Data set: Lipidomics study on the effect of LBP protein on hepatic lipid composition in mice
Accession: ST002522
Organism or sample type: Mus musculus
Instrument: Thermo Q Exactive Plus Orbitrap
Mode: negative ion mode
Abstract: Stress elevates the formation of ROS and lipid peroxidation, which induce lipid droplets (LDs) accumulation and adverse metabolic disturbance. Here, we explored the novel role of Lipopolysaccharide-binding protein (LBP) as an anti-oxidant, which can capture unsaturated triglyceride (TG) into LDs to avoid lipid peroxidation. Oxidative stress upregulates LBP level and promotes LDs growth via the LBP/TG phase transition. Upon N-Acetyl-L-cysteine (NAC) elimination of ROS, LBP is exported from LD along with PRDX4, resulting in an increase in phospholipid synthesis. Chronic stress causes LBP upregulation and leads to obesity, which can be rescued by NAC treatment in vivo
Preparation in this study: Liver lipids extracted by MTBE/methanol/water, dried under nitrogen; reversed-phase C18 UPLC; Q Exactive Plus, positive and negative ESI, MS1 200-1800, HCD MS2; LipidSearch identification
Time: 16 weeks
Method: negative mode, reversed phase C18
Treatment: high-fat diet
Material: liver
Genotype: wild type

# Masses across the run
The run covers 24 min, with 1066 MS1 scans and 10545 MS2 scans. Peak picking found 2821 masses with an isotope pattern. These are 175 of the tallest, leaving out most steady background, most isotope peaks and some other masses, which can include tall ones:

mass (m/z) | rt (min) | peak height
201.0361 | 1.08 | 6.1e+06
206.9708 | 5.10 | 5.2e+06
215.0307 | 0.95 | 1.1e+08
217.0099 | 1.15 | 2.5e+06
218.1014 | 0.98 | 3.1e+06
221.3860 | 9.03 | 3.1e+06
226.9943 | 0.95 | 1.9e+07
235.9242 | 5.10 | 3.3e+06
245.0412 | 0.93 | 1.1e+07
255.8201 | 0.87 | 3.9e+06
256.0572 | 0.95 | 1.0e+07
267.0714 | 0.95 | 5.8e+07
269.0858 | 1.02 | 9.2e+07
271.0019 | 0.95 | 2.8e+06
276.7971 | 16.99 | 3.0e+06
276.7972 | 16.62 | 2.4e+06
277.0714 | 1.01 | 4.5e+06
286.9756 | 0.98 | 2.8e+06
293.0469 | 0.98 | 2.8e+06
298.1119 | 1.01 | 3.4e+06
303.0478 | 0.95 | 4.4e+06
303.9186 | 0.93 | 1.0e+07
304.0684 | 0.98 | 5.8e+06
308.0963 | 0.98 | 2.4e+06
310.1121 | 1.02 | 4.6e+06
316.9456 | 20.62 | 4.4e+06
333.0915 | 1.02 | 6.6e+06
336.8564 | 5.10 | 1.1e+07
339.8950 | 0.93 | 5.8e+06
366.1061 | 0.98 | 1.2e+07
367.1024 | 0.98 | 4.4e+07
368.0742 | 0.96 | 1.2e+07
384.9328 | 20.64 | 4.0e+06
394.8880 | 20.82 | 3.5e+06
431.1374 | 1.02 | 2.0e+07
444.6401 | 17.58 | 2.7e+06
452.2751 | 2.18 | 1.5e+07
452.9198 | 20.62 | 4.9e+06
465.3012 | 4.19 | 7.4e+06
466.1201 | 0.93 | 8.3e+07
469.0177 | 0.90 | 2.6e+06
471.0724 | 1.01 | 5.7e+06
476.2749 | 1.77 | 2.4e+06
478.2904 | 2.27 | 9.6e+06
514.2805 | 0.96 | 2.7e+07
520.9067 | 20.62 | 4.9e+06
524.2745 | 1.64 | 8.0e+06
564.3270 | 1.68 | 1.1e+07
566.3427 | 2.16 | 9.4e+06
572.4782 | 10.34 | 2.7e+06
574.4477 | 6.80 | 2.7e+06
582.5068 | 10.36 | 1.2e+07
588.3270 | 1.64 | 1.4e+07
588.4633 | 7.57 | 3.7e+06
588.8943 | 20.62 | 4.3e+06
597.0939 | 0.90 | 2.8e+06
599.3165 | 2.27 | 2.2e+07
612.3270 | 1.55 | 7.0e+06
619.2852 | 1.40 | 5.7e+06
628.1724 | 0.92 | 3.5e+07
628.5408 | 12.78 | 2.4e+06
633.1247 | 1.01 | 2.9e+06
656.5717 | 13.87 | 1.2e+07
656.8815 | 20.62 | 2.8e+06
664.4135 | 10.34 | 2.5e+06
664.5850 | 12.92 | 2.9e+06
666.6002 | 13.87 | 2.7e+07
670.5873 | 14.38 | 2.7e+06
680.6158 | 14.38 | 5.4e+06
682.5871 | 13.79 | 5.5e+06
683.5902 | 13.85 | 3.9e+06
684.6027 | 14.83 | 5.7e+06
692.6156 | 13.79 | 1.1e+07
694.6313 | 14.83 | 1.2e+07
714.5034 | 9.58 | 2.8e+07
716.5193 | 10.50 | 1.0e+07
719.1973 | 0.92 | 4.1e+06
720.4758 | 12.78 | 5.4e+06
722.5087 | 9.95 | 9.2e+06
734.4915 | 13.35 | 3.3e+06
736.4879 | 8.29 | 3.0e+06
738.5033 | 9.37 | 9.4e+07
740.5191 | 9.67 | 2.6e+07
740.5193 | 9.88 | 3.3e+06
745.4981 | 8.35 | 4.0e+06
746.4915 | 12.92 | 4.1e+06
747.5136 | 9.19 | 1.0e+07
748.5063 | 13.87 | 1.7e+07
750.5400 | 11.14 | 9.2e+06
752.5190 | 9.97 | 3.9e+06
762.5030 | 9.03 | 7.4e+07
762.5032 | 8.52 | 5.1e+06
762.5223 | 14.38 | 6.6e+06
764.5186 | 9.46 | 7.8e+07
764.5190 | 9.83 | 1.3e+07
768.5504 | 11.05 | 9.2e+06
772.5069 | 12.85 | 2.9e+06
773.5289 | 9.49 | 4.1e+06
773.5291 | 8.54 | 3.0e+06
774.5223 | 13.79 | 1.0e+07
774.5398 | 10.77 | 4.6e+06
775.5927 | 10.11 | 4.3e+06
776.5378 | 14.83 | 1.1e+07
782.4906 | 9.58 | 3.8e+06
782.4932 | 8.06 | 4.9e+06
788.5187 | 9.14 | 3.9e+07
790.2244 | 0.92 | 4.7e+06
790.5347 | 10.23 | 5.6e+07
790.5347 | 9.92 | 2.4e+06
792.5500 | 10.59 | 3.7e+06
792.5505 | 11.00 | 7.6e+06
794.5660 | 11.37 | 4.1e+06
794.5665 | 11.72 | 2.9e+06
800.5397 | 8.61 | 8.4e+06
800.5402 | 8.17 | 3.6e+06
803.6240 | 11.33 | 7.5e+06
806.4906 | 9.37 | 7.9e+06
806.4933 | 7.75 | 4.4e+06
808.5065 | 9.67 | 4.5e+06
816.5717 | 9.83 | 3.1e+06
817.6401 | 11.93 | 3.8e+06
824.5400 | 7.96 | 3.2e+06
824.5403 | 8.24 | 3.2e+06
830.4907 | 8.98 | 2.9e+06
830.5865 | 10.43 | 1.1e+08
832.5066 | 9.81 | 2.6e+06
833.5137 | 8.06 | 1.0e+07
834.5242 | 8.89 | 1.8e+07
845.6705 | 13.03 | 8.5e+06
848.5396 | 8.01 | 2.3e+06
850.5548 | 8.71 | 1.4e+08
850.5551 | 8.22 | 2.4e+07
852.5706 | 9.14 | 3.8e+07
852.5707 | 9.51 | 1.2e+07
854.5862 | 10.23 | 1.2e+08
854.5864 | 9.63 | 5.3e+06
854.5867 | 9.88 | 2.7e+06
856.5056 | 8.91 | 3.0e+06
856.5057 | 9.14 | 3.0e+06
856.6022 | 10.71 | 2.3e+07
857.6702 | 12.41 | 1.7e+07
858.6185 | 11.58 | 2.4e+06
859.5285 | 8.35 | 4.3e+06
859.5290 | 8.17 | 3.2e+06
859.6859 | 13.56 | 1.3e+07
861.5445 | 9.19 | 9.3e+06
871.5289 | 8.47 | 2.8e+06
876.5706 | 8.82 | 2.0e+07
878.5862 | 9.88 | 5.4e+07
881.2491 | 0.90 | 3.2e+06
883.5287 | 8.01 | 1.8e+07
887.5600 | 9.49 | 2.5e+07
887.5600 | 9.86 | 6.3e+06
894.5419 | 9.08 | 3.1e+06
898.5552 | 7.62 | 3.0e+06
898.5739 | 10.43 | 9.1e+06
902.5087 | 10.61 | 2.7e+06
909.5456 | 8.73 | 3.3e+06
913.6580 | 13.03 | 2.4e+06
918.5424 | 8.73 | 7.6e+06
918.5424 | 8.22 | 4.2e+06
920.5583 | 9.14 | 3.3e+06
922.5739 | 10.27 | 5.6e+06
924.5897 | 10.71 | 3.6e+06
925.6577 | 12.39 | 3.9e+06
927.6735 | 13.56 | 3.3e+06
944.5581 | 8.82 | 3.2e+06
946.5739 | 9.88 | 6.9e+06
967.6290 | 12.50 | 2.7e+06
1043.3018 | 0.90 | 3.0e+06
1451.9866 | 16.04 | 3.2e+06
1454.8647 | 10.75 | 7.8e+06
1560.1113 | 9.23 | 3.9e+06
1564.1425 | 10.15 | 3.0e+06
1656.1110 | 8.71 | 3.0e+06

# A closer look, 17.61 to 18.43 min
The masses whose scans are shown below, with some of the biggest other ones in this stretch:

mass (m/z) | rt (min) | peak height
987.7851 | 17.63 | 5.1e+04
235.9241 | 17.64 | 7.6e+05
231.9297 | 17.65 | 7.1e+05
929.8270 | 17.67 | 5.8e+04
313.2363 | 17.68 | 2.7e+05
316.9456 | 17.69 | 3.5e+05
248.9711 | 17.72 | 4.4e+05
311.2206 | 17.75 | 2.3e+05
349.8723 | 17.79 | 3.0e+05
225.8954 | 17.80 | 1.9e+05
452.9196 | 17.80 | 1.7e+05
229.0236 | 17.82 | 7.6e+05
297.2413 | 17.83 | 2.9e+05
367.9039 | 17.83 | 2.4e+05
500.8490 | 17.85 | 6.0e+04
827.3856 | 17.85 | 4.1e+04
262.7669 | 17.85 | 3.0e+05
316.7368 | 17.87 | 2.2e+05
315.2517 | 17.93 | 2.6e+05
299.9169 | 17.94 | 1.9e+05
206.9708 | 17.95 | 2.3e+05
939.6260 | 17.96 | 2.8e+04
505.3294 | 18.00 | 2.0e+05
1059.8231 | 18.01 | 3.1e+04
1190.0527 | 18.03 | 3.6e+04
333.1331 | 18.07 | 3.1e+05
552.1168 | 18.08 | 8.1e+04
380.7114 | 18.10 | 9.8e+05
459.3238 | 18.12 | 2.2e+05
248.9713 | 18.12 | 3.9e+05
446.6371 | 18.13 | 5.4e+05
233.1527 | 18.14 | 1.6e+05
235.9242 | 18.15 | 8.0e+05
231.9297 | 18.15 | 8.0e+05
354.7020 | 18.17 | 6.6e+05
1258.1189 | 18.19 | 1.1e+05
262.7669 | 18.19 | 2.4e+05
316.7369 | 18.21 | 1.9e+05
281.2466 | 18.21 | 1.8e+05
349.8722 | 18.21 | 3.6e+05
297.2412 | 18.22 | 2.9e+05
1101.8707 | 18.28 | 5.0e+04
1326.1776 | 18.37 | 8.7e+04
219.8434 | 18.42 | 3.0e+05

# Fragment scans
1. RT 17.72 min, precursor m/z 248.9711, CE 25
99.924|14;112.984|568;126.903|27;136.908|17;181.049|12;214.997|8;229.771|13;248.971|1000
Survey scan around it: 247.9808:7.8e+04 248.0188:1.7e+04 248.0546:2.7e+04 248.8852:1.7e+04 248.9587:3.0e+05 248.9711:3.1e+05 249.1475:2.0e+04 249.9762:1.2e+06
Likely inorganic or metal-containing ion. (p = 0.80) The spectrum may be mixed.

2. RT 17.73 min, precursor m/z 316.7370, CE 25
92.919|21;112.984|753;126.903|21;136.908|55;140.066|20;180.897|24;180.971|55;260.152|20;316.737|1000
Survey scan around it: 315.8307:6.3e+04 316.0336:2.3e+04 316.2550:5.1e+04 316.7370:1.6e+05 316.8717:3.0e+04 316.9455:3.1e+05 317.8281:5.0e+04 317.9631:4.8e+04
Likely inorganic or metal-containing ion. (p = 0.80) The spectrum may be mixed.

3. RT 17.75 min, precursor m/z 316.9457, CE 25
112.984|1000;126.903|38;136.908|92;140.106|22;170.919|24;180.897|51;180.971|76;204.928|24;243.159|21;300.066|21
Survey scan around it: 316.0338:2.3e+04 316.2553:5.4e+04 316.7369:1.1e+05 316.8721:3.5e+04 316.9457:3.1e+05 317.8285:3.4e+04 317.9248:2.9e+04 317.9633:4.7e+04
Likely inorganic or metal-containing ion. (p = 0.80)

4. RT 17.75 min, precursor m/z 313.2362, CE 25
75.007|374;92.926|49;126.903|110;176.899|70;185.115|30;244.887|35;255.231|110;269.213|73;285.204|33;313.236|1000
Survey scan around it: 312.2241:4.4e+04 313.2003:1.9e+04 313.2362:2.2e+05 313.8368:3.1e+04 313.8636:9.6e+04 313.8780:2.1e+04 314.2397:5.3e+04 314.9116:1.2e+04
Tentative composition C18H33O4-.

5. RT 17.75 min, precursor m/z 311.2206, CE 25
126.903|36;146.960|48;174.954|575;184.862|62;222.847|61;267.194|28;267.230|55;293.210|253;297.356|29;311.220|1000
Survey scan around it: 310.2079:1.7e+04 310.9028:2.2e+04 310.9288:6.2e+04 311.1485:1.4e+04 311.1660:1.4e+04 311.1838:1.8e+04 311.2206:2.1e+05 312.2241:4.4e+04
Tentative composition C18H31O4-.

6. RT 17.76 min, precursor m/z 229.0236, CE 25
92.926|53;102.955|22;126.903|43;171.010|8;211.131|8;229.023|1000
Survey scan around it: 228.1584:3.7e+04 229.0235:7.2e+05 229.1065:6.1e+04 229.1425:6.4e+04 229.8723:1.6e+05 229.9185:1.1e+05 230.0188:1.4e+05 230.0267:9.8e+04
Likely inorganic or metal-containing ion. (p = 0.80)

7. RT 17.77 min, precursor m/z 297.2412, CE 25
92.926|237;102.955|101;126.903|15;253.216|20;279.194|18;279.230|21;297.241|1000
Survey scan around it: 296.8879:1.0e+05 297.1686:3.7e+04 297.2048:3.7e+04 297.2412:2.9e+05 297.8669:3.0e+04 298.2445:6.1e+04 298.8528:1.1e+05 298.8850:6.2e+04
Likely inorganic or metal-containing ion. (p = 0.80)

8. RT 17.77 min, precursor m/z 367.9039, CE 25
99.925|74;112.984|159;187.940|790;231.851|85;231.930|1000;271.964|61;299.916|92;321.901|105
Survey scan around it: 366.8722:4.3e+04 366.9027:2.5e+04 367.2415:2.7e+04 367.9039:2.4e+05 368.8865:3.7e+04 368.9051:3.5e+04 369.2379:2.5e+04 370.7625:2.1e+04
Likely inorganic or metal-containing ion. (p = 0.80)

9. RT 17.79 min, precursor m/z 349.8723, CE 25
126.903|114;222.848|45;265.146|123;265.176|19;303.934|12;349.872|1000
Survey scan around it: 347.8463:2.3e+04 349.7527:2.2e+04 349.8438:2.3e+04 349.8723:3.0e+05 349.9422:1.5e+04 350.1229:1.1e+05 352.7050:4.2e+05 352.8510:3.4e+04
Likely inorganic or metal-containing ion. (p = 0.80)

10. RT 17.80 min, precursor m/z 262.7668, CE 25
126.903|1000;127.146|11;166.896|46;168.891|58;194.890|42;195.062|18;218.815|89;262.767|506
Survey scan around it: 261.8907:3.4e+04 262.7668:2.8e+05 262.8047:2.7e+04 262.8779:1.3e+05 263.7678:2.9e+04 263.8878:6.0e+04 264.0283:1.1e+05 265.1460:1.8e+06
Likely inorganic or metal-containing ion. (p = 0.80)

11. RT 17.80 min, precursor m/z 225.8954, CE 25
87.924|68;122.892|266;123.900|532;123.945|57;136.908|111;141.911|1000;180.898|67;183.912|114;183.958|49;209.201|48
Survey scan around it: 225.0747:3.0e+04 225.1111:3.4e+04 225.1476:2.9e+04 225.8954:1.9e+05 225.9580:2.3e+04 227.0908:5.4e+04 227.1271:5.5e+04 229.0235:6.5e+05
Likely inorganic or metal-containing ion. (p = 0.80)

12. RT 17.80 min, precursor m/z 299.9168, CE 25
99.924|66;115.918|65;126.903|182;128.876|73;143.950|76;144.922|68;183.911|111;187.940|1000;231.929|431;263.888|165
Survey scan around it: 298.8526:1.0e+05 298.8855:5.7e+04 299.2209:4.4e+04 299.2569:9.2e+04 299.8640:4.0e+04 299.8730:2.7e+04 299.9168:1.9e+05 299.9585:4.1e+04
Likely inorganic or metal-containing ion. (p = 0.80)

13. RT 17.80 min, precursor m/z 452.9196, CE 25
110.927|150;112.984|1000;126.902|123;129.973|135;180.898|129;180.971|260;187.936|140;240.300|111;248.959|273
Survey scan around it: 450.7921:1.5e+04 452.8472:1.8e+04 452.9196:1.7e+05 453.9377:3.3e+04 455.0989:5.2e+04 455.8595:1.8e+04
Likely inorganic or metal-containing ion. (p = 0.80)

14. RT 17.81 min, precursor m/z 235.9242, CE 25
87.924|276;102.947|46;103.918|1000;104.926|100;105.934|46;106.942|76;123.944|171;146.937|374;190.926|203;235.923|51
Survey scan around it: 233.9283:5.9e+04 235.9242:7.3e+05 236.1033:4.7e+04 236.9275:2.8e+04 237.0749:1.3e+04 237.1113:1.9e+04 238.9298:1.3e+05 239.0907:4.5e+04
Likely inorganic or metal-containing ion. (p = 0.80)

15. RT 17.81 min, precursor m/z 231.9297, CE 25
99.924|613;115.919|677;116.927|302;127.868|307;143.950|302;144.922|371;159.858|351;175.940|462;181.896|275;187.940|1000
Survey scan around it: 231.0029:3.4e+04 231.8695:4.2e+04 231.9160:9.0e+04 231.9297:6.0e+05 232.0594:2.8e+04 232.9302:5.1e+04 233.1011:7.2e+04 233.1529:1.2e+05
Likely inorganic or metal-containing ion. (p = 0.80)

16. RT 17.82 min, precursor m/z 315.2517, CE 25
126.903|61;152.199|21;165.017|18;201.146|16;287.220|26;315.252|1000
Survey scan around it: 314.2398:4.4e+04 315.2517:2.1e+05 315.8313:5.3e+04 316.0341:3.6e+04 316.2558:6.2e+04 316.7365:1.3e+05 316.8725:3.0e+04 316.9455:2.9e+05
Tentative composition C18H35O4-.

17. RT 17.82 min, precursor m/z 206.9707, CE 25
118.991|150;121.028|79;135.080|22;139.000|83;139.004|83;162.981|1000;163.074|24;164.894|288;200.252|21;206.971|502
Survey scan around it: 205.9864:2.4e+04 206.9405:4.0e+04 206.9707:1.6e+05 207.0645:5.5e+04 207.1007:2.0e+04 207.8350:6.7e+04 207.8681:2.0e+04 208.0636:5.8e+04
Likely inorganic or metal-containing ion. (p = 0.80)

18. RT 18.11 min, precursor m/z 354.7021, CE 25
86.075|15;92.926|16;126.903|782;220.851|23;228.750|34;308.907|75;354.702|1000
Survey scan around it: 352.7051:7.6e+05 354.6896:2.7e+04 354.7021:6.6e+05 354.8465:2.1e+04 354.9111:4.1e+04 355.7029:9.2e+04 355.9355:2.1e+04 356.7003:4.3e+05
Likely inorganic or metal-containing ion. (p = 0.80)

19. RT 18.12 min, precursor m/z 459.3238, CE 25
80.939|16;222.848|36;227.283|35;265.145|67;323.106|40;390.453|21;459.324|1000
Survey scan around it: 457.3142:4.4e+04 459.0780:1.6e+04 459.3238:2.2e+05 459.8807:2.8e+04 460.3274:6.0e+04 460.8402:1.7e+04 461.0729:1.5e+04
Tentative composition C32H43O2-. This ion alone may not settle the call.

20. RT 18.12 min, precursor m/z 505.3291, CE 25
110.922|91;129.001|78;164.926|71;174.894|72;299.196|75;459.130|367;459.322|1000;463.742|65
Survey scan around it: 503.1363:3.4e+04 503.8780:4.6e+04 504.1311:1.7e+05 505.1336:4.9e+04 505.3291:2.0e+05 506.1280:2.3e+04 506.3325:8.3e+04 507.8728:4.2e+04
Tentative composition C33H45O4-. A better scan would help confirm this. (p = 0.83).
Assigned peaks:
  459.322: C32H43O2- loss of CH2O2

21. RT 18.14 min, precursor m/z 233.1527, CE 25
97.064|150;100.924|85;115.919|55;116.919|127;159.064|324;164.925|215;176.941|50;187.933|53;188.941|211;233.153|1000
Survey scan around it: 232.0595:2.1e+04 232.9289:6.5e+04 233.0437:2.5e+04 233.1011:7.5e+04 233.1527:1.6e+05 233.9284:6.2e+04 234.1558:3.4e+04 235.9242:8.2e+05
Likely inorganic or metal-containing ion. A better scan would help confirm this. (p = 0.78) The spectrum may be mixed.

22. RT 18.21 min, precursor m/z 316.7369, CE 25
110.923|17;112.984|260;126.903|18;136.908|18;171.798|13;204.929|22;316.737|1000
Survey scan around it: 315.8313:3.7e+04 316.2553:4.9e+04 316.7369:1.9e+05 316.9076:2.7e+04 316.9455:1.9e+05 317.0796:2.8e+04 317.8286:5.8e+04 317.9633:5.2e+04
Likely inorganic or metal-containing ion. (p = 0.80) The spectrum may be mixed.

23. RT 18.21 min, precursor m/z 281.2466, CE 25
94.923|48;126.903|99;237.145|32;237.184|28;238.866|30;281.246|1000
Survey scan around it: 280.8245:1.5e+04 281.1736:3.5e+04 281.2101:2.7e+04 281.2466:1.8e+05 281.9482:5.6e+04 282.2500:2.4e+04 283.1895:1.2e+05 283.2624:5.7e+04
Tentative composition C18H33O2-. A better scan would help confirm this.

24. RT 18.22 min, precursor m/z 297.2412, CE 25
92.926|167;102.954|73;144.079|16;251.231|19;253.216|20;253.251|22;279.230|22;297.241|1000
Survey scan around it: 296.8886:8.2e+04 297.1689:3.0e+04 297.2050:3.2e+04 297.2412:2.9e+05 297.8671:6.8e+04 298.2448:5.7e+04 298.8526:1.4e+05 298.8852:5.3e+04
Likely inorganic or metal-containing ion. (p = 0.80)

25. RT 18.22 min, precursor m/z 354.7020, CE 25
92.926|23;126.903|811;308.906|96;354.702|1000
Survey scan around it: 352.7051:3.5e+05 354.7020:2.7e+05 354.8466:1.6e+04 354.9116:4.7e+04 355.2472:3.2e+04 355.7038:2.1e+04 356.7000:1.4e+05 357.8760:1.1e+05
Likely inorganic or metal-containing ion. (p = 0.80)

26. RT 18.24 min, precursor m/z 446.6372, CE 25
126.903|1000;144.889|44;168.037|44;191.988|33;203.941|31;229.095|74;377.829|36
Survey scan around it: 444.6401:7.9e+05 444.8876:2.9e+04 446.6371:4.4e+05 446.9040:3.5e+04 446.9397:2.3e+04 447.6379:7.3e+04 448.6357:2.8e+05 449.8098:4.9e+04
Likely inorganic or metal-containing ion. A better scan would help confirm this. (p = 0.78)

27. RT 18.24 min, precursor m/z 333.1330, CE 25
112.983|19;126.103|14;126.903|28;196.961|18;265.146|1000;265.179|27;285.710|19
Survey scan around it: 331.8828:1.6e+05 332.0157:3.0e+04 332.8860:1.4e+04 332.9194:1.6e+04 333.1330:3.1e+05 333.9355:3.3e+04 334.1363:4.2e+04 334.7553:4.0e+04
Tentatively Dodecyl sulfate, CCCCCCCCCCCCOS(=O)(=O)O or a related isomer (C12H26O4S, [M-H+HCOONa]-). This ion alone may not settle the call. (p = 0.54).
Assigned peaks:
  265.146: C12H25O4S- loss of CHNaO2

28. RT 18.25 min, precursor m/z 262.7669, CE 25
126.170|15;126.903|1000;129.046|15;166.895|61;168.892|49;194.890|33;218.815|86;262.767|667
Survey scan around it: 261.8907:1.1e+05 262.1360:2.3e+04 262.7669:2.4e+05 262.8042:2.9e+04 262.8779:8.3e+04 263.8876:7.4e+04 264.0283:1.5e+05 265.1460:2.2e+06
Likely inorganic or metal-containing ion. (p = 0.80)

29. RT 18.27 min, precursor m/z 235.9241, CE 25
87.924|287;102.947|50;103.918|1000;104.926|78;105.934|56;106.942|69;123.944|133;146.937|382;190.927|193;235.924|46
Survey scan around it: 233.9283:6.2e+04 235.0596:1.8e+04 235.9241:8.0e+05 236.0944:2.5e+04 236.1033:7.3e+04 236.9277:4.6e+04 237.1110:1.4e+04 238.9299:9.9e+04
Likely inorganic or metal-containing ion. (p = 0.80)

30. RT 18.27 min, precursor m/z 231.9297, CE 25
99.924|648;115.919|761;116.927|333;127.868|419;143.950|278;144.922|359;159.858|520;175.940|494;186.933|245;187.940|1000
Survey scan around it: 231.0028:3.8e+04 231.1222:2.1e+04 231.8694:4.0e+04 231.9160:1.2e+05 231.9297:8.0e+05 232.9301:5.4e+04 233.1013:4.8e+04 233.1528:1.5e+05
Likely inorganic or metal-containing ion. (p = 0.80)

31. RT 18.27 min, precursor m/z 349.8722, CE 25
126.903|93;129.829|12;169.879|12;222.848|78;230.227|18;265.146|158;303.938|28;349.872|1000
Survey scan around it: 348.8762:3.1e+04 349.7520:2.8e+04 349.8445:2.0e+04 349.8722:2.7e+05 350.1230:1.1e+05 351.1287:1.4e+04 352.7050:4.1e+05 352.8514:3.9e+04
Likely inorganic or metal-containing ion. (p = 0.80)

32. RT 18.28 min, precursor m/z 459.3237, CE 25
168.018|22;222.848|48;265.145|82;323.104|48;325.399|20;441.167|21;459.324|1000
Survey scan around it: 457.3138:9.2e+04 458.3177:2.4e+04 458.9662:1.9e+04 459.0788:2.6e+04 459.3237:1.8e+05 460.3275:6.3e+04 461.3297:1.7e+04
Tentative composition C32H43O2-. This ion alone may not settle the call.

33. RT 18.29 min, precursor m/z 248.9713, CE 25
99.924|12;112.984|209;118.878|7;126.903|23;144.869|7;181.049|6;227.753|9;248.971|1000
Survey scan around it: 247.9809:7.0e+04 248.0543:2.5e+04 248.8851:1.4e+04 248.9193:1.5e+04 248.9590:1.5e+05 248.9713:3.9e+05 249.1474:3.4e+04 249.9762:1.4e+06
Likely inorganic or metal-containing ion. (p = 0.80)

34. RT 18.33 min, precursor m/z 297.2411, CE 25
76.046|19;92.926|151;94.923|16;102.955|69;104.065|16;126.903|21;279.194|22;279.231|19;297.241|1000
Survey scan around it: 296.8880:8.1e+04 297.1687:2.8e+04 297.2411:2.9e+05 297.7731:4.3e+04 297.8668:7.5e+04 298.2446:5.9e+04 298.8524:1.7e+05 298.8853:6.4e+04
Likely inorganic or metal-containing ion. (p = 0.80)

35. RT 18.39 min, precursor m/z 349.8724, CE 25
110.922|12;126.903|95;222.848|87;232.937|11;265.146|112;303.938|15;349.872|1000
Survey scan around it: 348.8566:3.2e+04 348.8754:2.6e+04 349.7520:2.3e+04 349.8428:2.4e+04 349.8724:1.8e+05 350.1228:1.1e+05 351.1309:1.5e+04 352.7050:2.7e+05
Likely inorganic or metal-containing ion. (p = 0.80)

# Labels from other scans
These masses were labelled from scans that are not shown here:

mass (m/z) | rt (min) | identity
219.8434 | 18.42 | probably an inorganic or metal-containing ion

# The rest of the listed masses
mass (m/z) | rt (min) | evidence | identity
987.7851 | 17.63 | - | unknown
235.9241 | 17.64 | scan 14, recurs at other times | probably an inorganic or metal-containing ion (perhaps background, or a peak's tail)
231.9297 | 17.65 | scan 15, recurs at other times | probably an inorganic or metal-containing ion (perhaps background, or a peak's tail)
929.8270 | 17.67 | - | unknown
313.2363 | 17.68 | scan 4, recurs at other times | tentatively C18H33O4- (perhaps background, or a peak's tail)
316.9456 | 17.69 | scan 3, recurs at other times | probably an inorganic or metal-containing ion (perhaps background, or a peak's tail)
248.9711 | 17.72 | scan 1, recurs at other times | probably an inorganic or metal-containing ion (perhaps background, or a peak's tail)
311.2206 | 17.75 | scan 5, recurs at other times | tentatively C18H31O4- (perhaps background, or a peak's tail)
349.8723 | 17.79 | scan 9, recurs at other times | probably an inorganic or metal-containing ion (perhaps background, or a peak's tail)
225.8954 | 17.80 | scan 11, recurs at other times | probably an inorganic or metal-containing ion (perhaps background, or a peak's tail)
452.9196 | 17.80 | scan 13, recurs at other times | probably an inorganic or metal-containing ion (perhaps background, or a peak's tail)
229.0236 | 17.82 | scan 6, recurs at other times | probably an inorganic or metal-containing ion (perhaps background, or a peak's tail)
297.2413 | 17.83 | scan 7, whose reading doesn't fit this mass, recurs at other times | unknown (perhaps background, or a peak's tail)
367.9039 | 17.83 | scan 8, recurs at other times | probably an inorganic or metal-containing ion (perhaps background, or a peak's tail)
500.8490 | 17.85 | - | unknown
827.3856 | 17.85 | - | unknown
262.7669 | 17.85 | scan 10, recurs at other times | probably an inorganic or metal-containing ion (perhaps background, or a peak's tail)
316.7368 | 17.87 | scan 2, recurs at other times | probably an inorganic or metal-containing ion (perhaps background, or a peak's tail)
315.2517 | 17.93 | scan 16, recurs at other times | tentatively C18H35O4- (perhaps background, or a peak's tail)
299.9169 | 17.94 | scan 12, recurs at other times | probably an inorganic or metal-containing ion (perhaps background, or a peak's tail)
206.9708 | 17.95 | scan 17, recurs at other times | probably an inorganic or metal-containing ion (perhaps background, or a peak's tail)
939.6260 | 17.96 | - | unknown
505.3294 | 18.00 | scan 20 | tentatively C33H45O4-
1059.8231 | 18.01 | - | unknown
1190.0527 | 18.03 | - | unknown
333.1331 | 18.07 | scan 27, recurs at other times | tentatively Dodecyl sulfate or an isomer, C12H26O4S [M-H+HCOONa]-, usually a lab contaminant (perhaps background, or a peak's tail)
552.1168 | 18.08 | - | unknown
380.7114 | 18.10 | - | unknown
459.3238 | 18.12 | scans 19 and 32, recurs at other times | tentatively C32H43O2- (perhaps background, or a peak's tail)
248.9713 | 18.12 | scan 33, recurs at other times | probably an inorganic or metal-containing ion (perhaps background, or a peak's tail)
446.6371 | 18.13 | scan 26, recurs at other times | probably an inorganic or metal-containing ion (perhaps background, or a peak's tail)
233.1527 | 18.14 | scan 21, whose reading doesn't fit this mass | unknown
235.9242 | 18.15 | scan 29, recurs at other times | probably an inorganic or metal-containing ion (perhaps background, or a peak's tail)
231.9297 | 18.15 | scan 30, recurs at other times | probably an inorganic or metal-containing ion (perhaps background, or a peak's tail)
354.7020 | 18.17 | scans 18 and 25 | probably an inorganic or metal-containing ion
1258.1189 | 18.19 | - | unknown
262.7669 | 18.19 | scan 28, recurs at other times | probably an inorganic or metal-containing ion (perhaps background, or a peak's tail)
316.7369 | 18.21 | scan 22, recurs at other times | probably an inorganic or metal-containing ion (perhaps background, or a peak's tail)
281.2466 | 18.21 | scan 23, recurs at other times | tentatively C18H33O2- (perhaps background, or a peak's tail)
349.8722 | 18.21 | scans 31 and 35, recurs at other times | probably an inorganic or metal-containing ion (perhaps background, or a peak's tail)
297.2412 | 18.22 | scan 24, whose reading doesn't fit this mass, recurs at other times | unknown (perhaps background, or a peak's tail)
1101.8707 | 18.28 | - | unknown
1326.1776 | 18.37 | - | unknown